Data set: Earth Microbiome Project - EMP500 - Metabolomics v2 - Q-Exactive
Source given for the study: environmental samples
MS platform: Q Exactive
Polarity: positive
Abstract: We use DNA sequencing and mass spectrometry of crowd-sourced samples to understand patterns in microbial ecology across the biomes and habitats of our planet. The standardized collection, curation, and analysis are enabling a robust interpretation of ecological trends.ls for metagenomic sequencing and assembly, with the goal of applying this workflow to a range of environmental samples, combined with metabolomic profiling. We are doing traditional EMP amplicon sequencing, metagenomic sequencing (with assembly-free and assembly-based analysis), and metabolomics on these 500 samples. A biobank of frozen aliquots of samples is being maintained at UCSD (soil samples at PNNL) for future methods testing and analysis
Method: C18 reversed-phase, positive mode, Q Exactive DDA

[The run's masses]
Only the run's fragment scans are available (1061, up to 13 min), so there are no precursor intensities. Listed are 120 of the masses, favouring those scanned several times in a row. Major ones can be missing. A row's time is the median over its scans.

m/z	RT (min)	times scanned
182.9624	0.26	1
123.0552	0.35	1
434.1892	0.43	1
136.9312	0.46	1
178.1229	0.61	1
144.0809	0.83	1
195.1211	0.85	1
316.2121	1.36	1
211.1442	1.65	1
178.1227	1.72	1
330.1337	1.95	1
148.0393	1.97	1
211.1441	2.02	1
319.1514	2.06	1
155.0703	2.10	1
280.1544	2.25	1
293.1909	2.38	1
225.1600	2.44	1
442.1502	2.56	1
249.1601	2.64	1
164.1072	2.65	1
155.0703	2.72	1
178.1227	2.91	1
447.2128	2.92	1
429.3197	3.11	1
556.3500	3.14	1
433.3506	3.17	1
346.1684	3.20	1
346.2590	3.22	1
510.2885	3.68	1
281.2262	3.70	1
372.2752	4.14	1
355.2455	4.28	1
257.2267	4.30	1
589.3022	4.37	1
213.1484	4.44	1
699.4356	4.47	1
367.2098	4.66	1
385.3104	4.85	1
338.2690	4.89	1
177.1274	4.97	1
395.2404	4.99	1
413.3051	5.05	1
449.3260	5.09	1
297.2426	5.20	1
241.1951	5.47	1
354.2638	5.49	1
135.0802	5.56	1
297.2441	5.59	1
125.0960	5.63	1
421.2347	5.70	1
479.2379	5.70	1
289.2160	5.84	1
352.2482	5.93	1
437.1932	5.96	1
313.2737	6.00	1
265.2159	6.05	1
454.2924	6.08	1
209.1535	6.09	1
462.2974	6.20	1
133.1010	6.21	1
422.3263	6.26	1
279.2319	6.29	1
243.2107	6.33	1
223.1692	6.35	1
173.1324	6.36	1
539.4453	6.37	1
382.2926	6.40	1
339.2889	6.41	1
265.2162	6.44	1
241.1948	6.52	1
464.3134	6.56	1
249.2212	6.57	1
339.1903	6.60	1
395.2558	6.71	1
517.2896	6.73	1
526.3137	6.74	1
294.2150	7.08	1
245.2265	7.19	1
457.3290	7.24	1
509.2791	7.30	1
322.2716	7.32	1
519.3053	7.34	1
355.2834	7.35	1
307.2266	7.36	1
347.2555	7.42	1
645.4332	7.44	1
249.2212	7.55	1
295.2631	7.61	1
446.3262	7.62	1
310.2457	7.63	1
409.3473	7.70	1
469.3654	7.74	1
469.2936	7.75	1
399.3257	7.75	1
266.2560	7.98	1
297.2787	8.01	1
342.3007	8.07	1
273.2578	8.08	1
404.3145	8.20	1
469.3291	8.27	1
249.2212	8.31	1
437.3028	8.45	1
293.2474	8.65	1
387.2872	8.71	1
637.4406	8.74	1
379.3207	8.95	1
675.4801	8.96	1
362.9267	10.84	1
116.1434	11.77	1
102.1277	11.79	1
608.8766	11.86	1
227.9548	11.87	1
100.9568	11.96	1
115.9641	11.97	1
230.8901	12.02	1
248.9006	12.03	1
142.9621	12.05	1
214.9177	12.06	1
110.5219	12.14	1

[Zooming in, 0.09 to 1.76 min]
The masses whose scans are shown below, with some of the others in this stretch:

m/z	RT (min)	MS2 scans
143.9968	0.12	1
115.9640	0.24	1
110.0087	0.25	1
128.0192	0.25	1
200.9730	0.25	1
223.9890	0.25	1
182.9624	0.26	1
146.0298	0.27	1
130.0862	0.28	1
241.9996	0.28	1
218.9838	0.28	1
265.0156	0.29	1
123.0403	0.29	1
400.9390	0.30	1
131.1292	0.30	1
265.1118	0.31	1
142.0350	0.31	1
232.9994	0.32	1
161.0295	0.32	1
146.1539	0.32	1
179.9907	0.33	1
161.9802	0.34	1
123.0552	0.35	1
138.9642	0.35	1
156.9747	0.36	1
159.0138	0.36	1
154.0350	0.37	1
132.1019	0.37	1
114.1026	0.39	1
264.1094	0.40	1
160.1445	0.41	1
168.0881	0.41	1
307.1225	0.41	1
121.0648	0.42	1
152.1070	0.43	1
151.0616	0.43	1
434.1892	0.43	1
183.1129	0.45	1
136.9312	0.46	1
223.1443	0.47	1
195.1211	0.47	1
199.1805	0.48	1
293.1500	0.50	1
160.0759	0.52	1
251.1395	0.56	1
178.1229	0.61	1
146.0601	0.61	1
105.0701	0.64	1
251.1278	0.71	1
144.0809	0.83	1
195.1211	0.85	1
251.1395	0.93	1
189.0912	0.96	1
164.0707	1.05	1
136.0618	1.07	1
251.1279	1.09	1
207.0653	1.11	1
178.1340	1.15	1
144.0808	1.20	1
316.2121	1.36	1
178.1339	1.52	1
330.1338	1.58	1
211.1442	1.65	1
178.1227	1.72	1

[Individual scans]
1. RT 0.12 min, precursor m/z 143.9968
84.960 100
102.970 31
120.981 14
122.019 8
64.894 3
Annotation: Reads as inorganic or metal-containing ion. Confidence 0.80.

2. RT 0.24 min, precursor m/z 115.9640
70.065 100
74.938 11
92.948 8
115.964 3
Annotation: Probably not a sample metabolite as such: nickel adduct ion, NiC2H4NO+. This scan alone may not settle the call. Confidence 0.81.

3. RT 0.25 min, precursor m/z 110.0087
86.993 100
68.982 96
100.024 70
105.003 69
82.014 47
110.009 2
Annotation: Probably not a sample metabolite as such: magnesium adduct ion, MgC3H4NO2+. Confidence 0.97.

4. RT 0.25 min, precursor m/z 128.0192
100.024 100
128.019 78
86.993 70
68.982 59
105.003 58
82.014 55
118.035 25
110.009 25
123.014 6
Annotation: Probably not a sample metabolite as such: magnesium adduct ion, MgC3H6NO3+. Confidence 0.73.

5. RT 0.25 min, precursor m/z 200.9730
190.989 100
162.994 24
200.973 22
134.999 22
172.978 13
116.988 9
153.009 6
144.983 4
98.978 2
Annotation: Probably not a sample metabolite as such: calcium adduct ion, CaC8H3NO3+. Confidence 0.93.

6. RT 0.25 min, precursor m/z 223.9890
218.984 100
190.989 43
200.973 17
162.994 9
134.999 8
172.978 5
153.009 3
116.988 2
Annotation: Reads as metal adduct ion. Confidence 0.58.

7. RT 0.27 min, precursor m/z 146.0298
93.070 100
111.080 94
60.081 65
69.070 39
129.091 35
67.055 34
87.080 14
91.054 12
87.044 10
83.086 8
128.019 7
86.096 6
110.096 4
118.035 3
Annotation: Probably not a sample metabolite as such: magnesium adduct ion, MgC3H8NO4+. This scan alone may not settle the call. Confidence 0.94.

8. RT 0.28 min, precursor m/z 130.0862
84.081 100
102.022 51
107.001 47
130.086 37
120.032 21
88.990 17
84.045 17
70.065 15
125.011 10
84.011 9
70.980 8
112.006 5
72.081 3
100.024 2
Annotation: C6H12NO2+; most likely C6H11NO2 as [M+H]+. No structure assigned.

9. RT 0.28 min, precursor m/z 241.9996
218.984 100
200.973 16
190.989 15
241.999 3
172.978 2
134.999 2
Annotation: Reads as inorganic or metal-containing ion. Confidence 0.80.

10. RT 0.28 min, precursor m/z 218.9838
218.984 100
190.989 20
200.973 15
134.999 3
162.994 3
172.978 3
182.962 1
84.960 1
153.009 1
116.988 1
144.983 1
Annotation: Reads as inorganic or metal-containing ion. This scan alone may not settle the call. Confidence 0.78.

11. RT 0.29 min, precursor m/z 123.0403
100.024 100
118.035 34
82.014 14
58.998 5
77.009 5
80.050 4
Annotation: Probably not a sample metabolite as such: magnesium adduct ion, MgC4H7N2O+. Confidence 0.90.

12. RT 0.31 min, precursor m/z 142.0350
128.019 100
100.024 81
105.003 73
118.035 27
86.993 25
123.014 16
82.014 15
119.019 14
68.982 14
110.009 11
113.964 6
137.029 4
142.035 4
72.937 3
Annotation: Losses from the precursor: CH4O to 110.009, C2H2O to 100.024, C2H4O2 to 82.014. Formula: undetermined. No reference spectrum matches.

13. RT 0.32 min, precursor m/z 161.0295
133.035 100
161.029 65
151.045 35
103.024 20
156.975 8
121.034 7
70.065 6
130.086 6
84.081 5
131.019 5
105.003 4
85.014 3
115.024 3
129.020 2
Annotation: Probably not a sample metabolite as such: magnesium adduct ion, MgC4H9O5+. This scan alone may not settle the call. Confidence 0.92.

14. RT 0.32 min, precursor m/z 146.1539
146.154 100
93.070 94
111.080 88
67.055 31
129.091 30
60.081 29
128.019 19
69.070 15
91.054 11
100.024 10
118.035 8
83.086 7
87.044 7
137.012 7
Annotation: Best ion formula, uncertain: C8H20NO+.

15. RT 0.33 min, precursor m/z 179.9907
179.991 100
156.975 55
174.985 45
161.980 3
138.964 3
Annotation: Reads as inorganic or metal-containing ion. Confidence 0.80.

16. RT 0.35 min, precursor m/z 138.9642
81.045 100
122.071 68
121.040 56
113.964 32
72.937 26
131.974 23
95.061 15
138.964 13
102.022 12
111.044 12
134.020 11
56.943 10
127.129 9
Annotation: Reads as inorganic or metal-containing ion. This scan alone may not settle the call. Confidence 0.78.

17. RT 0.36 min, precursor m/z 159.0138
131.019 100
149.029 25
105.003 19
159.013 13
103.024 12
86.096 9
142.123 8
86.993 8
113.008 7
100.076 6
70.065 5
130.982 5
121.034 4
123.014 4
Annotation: Losses from the precursor: CO to 131.019. Formula: undetermined. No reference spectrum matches.

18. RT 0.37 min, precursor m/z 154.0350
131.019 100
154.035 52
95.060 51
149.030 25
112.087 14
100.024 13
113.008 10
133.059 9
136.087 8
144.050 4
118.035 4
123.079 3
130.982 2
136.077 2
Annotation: Formula: undetermined. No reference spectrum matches.

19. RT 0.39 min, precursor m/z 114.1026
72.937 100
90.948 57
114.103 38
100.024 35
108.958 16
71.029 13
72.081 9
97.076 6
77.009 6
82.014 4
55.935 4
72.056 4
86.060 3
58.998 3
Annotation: Best ion formula, uncertain: C5H12N3+. Much of the strong signal is not assigned to this ion.

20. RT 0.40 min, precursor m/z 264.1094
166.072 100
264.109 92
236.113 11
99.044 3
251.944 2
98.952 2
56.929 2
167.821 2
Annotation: C11H14N5O3+; most likely C11H13N5O3 as [M+H]+. No structure assigned. Confidence 0.87.
Fragment ions:
166.072 C6H8N5O+
264.109 C11H14N5O3+ (precursor)

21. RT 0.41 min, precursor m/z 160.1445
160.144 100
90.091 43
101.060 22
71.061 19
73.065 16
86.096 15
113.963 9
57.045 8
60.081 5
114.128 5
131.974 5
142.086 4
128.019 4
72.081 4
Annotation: C7H18N3O+; most likely C7H17N3O as [M+H]+. No structure assigned. Confidence 0.84.
Fragment ions:
57.045 C2H5N2+
60.081 C3H10N+
71.061 C3H7N2+
72.081 C4H10N+
73.065 C4H9O+
86.096 C5H12N+
90.091 C4H12NO+
160.144 C7H18N3O+ (precursor)
Candidates for C7H17N3O [M+H]+, with the chance of each:
1-(4-hydroxybutyl)-2,3-dimethylguanidine, CN=C(NC)NCCCCO, p=0.40
1-(3-hydroxy-2-methylpropyl)-2,3-dimethylguanidine, CN=C(NC)NCC(C)CO, p=0.12
1-[(2S)-1-hydroxybutan-2-yl]-2,3-dimethylguanidine, CCC(CO)NC(=NC)NC, p=0.09
not listed, p=0.39

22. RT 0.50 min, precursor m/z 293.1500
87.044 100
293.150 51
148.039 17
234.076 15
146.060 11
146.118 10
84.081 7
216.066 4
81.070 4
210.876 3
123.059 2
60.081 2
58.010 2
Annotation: C15H21N2O4+; most likely C15H21N2O4 as [M]+. No structure assigned. Confidence 0.88.
Fragment ions:
84.081 C5H10N+
87.044 C4H7O2+
146.060 C9H8NO+
146.118 C7H16NO2+
148.039 C8H6NO2+
216.066 C12H10NO3+
234.076 C12H12NO4+
293.150 C15H21N2O4+ (precursor)
Candidates for C15H21N2O4 [M]+, with the chance of each:
C[N+](C)(C)CCOC(=O)CC1(O)C(=O)Nc2ccccc21 (in silico), p=0.23
not listed, p=0.77

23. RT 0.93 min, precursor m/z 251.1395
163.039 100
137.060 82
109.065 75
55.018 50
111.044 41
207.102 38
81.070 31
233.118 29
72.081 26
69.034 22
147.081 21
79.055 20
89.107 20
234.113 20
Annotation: Tentatively Caffeoyl putrescin, NCCCCNC(=O)C=Cc1ccc(O)c(O)c1 (C13H18N2O3, [M+H]+). Confidence 0.58. Class: Cinnamic acids and derivatives.
Fragment ions:
55.018 C3H3O+
69.034 C4H5O+
72.081 C4H10N+
79.055 C6H7+
81.070 C6H9+
89.107 C4H13N2+
109.065 C7H9O+
111.044 C6H7O2+
137.060 C8H9O2+
147.081 C10H11O+
163.039 C9H7O3+
207.102 C12H15O3+
234.113 C13H16NO3+
Candidates for C13H18N2O3 [M+H]+, with the chance of each:
Caffeoyl putrescin, NCCCCNC(=O)C=Cc1ccc(O)c(O)c1, p=0.58
4,4-diamino-1-(3,4-dihydroxyphenyl)hept-1-en-3-one, CCCC(N)(N)C(=O)C=Cc1ccc(O)c(O)c1, p=0.08
4,7-diamino-1-(3,4-dihydroxyphenyl)hept-1-en-3-one, NCCCC(N)C(=O)C=Cc1ccc(O)c(O)c1, p=0.05
N-(1-aminobutyl)-3-(3,4-dihydroxyphenyl)prop-2-enamide, CCCC(N)NC(=O)C=Cc1ccc(O)c(O)c1, p=0.04
6,6-diamino-1-(3,4-dihydroxyphenyl)-4-methylhex-1-en-3-one, CC(CC(N)N)C(=O)C=Cc1ccc(O)c(O)c1, p=0.03
not listed, p=0.22

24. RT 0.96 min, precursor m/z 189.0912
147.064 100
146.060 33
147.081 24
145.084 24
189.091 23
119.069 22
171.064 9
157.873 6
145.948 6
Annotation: Reads as siloxane background ion. Confidence 0.95.

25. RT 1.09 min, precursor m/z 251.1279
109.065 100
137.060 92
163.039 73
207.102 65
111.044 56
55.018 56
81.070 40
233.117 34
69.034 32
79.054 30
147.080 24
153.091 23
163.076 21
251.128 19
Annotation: The ion is C14H19O4+. This scan alone may not settle the call. Confidence 0.98.
Fragment ions:
55.018 C3H3O+
69.034 C4H5O+
79.054 C6H7+
81.070 C6H9+
109.065 C7H9O+
111.044 C6H7O2+
137.060 C8H9O2+
147.080 C10H11O+
153.091 C9H13O2+
163.039 C9H7O3+
163.076 C10H11O2+
207.102 C12H15O3+
233.117 C14H17O3+
251.128 C14H19O4+ (precursor)

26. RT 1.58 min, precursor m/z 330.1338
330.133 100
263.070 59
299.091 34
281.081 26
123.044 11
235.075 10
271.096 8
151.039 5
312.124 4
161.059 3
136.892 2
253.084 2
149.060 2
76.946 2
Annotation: The ion is C18H20NO5+. Confidence 1.00.
Fragment ions:
123.044 C7H7O2+
151.039 C8H7O3+
161.059 C10H9O2+
235.075 C16H11O2+
263.070 C17H11O3+
271.096 C16H15O4+
281.081 C17H13O4+
299.091 C17H15O5+
312.124 C18H18NO4+
330.133 C18H20NO5+ (precursor)

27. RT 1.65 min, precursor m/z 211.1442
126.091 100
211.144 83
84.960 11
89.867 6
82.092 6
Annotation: C11H19N2O2+; most likely C11H18N2O2 as [M+H]+. No structure assigned. Confidence 0.91. Class: Carboxylic acids and derivatives.
Fragment ions:
126.091 C7H12NO+
211.144 C11H19N2O2+ (precursor)

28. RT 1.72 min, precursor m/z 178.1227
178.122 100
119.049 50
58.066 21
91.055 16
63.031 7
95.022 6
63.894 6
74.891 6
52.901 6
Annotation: The ion is C11H16NO+. Confidence 1.00.
Fragment ions:
58.066 C3H8N+
91.055 C7H7+
119.049 C8H7O+
178.122 C11H16NO+ (precursor)
Candidates for C11H16NO [M]+, with the chance of each:
(3-formylphenyl)methyl-trimethylazanium, C[N+](C)(C)Cc1cccc(C=O)c1, p=0.34
(2-formylphenyl)methyl-trimethylazanium, C[N+](C)(C)Cc1ccccc1C=O, p=0.27
trimethyl(phenacyl)azanium, C[N+](C)(C)CC(=O)c1ccccc1, p=0.16
(4-formylphenyl)methyl-trimethylazanium, C[N+](C)(C)Cc1ccc(C=O)cc1, p=0.04
not listed, p=0.19

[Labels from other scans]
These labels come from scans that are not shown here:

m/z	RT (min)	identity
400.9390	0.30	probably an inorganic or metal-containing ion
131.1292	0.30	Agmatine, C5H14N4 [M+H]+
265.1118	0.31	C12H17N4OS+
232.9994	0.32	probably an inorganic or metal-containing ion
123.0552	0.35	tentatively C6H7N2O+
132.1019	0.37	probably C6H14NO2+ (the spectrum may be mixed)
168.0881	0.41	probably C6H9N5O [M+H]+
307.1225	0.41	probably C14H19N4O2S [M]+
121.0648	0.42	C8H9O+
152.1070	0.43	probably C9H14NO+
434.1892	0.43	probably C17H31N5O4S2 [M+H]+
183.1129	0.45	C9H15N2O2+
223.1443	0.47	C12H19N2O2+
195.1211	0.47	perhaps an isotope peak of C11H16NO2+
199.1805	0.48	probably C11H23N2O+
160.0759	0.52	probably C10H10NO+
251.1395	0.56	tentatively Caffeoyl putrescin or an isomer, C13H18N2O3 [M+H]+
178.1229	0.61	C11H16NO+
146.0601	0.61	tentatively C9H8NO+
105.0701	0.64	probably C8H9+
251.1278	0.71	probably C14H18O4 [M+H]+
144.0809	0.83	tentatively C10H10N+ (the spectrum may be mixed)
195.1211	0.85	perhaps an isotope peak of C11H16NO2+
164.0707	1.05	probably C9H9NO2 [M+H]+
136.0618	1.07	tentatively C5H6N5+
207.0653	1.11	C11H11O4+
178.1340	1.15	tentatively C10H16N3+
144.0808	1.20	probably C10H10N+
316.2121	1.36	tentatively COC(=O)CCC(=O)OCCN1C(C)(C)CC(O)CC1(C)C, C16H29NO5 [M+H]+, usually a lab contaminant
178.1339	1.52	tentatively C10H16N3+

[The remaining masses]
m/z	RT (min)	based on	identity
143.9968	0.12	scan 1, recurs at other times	probably an inorganic or metal-containing ion (perhaps background, or a peak's tail)
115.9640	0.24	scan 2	probably a nickel adduct ion
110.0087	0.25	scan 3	probably a magnesium adduct ion
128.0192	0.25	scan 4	probably a magnesium adduct ion
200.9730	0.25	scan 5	probably a calcium adduct ion
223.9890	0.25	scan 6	probably a metal adduct ion
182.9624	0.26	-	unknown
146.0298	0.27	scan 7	probably a magnesium adduct ion
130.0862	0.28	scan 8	probably C6H11NO2 [M+H]+
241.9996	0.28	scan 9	probably an inorganic or metal-containing ion
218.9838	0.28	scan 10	probably an inorganic or metal-containing ion
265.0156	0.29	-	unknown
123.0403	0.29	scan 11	probably a magnesium adduct ion
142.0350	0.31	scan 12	unknown
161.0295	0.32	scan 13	probably a magnesium adduct ion
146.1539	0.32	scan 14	tentatively C8H20NO+
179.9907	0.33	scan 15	probably an inorganic or metal-containing ion
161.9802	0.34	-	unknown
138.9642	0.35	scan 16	probably an inorganic or metal-containing ion
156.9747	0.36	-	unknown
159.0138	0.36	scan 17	unknown
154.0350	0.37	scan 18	unknown
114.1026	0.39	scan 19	tentatively C5H12N3+ (the spectrum may be mixed)
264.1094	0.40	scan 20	probably C11H13N5O3 [M+H]+
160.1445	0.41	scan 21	probably C7H17N3O [M+H]+
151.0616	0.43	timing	probably [M+H-NH3]+ of the molecule that gives 168.0881 (C6H9N5O)
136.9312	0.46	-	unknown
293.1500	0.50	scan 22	probably C15H21N2O4 [M]+
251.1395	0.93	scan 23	tentatively Caffeoyl putrescin, C13H18N2O3 [M+H]+
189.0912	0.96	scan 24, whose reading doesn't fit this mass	unknown
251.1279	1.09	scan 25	probably C14H19O4+
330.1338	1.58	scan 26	C18H20NO5+
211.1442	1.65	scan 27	probably C11H18N2O2 [M+H]+
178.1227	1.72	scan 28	C11H16NO+

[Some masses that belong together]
- At 0.41 min, 2 masses probably come from one molecule, C6H9N5O: 168.0881 [M+H]+ and 151.0616 [M+H-NH3]+.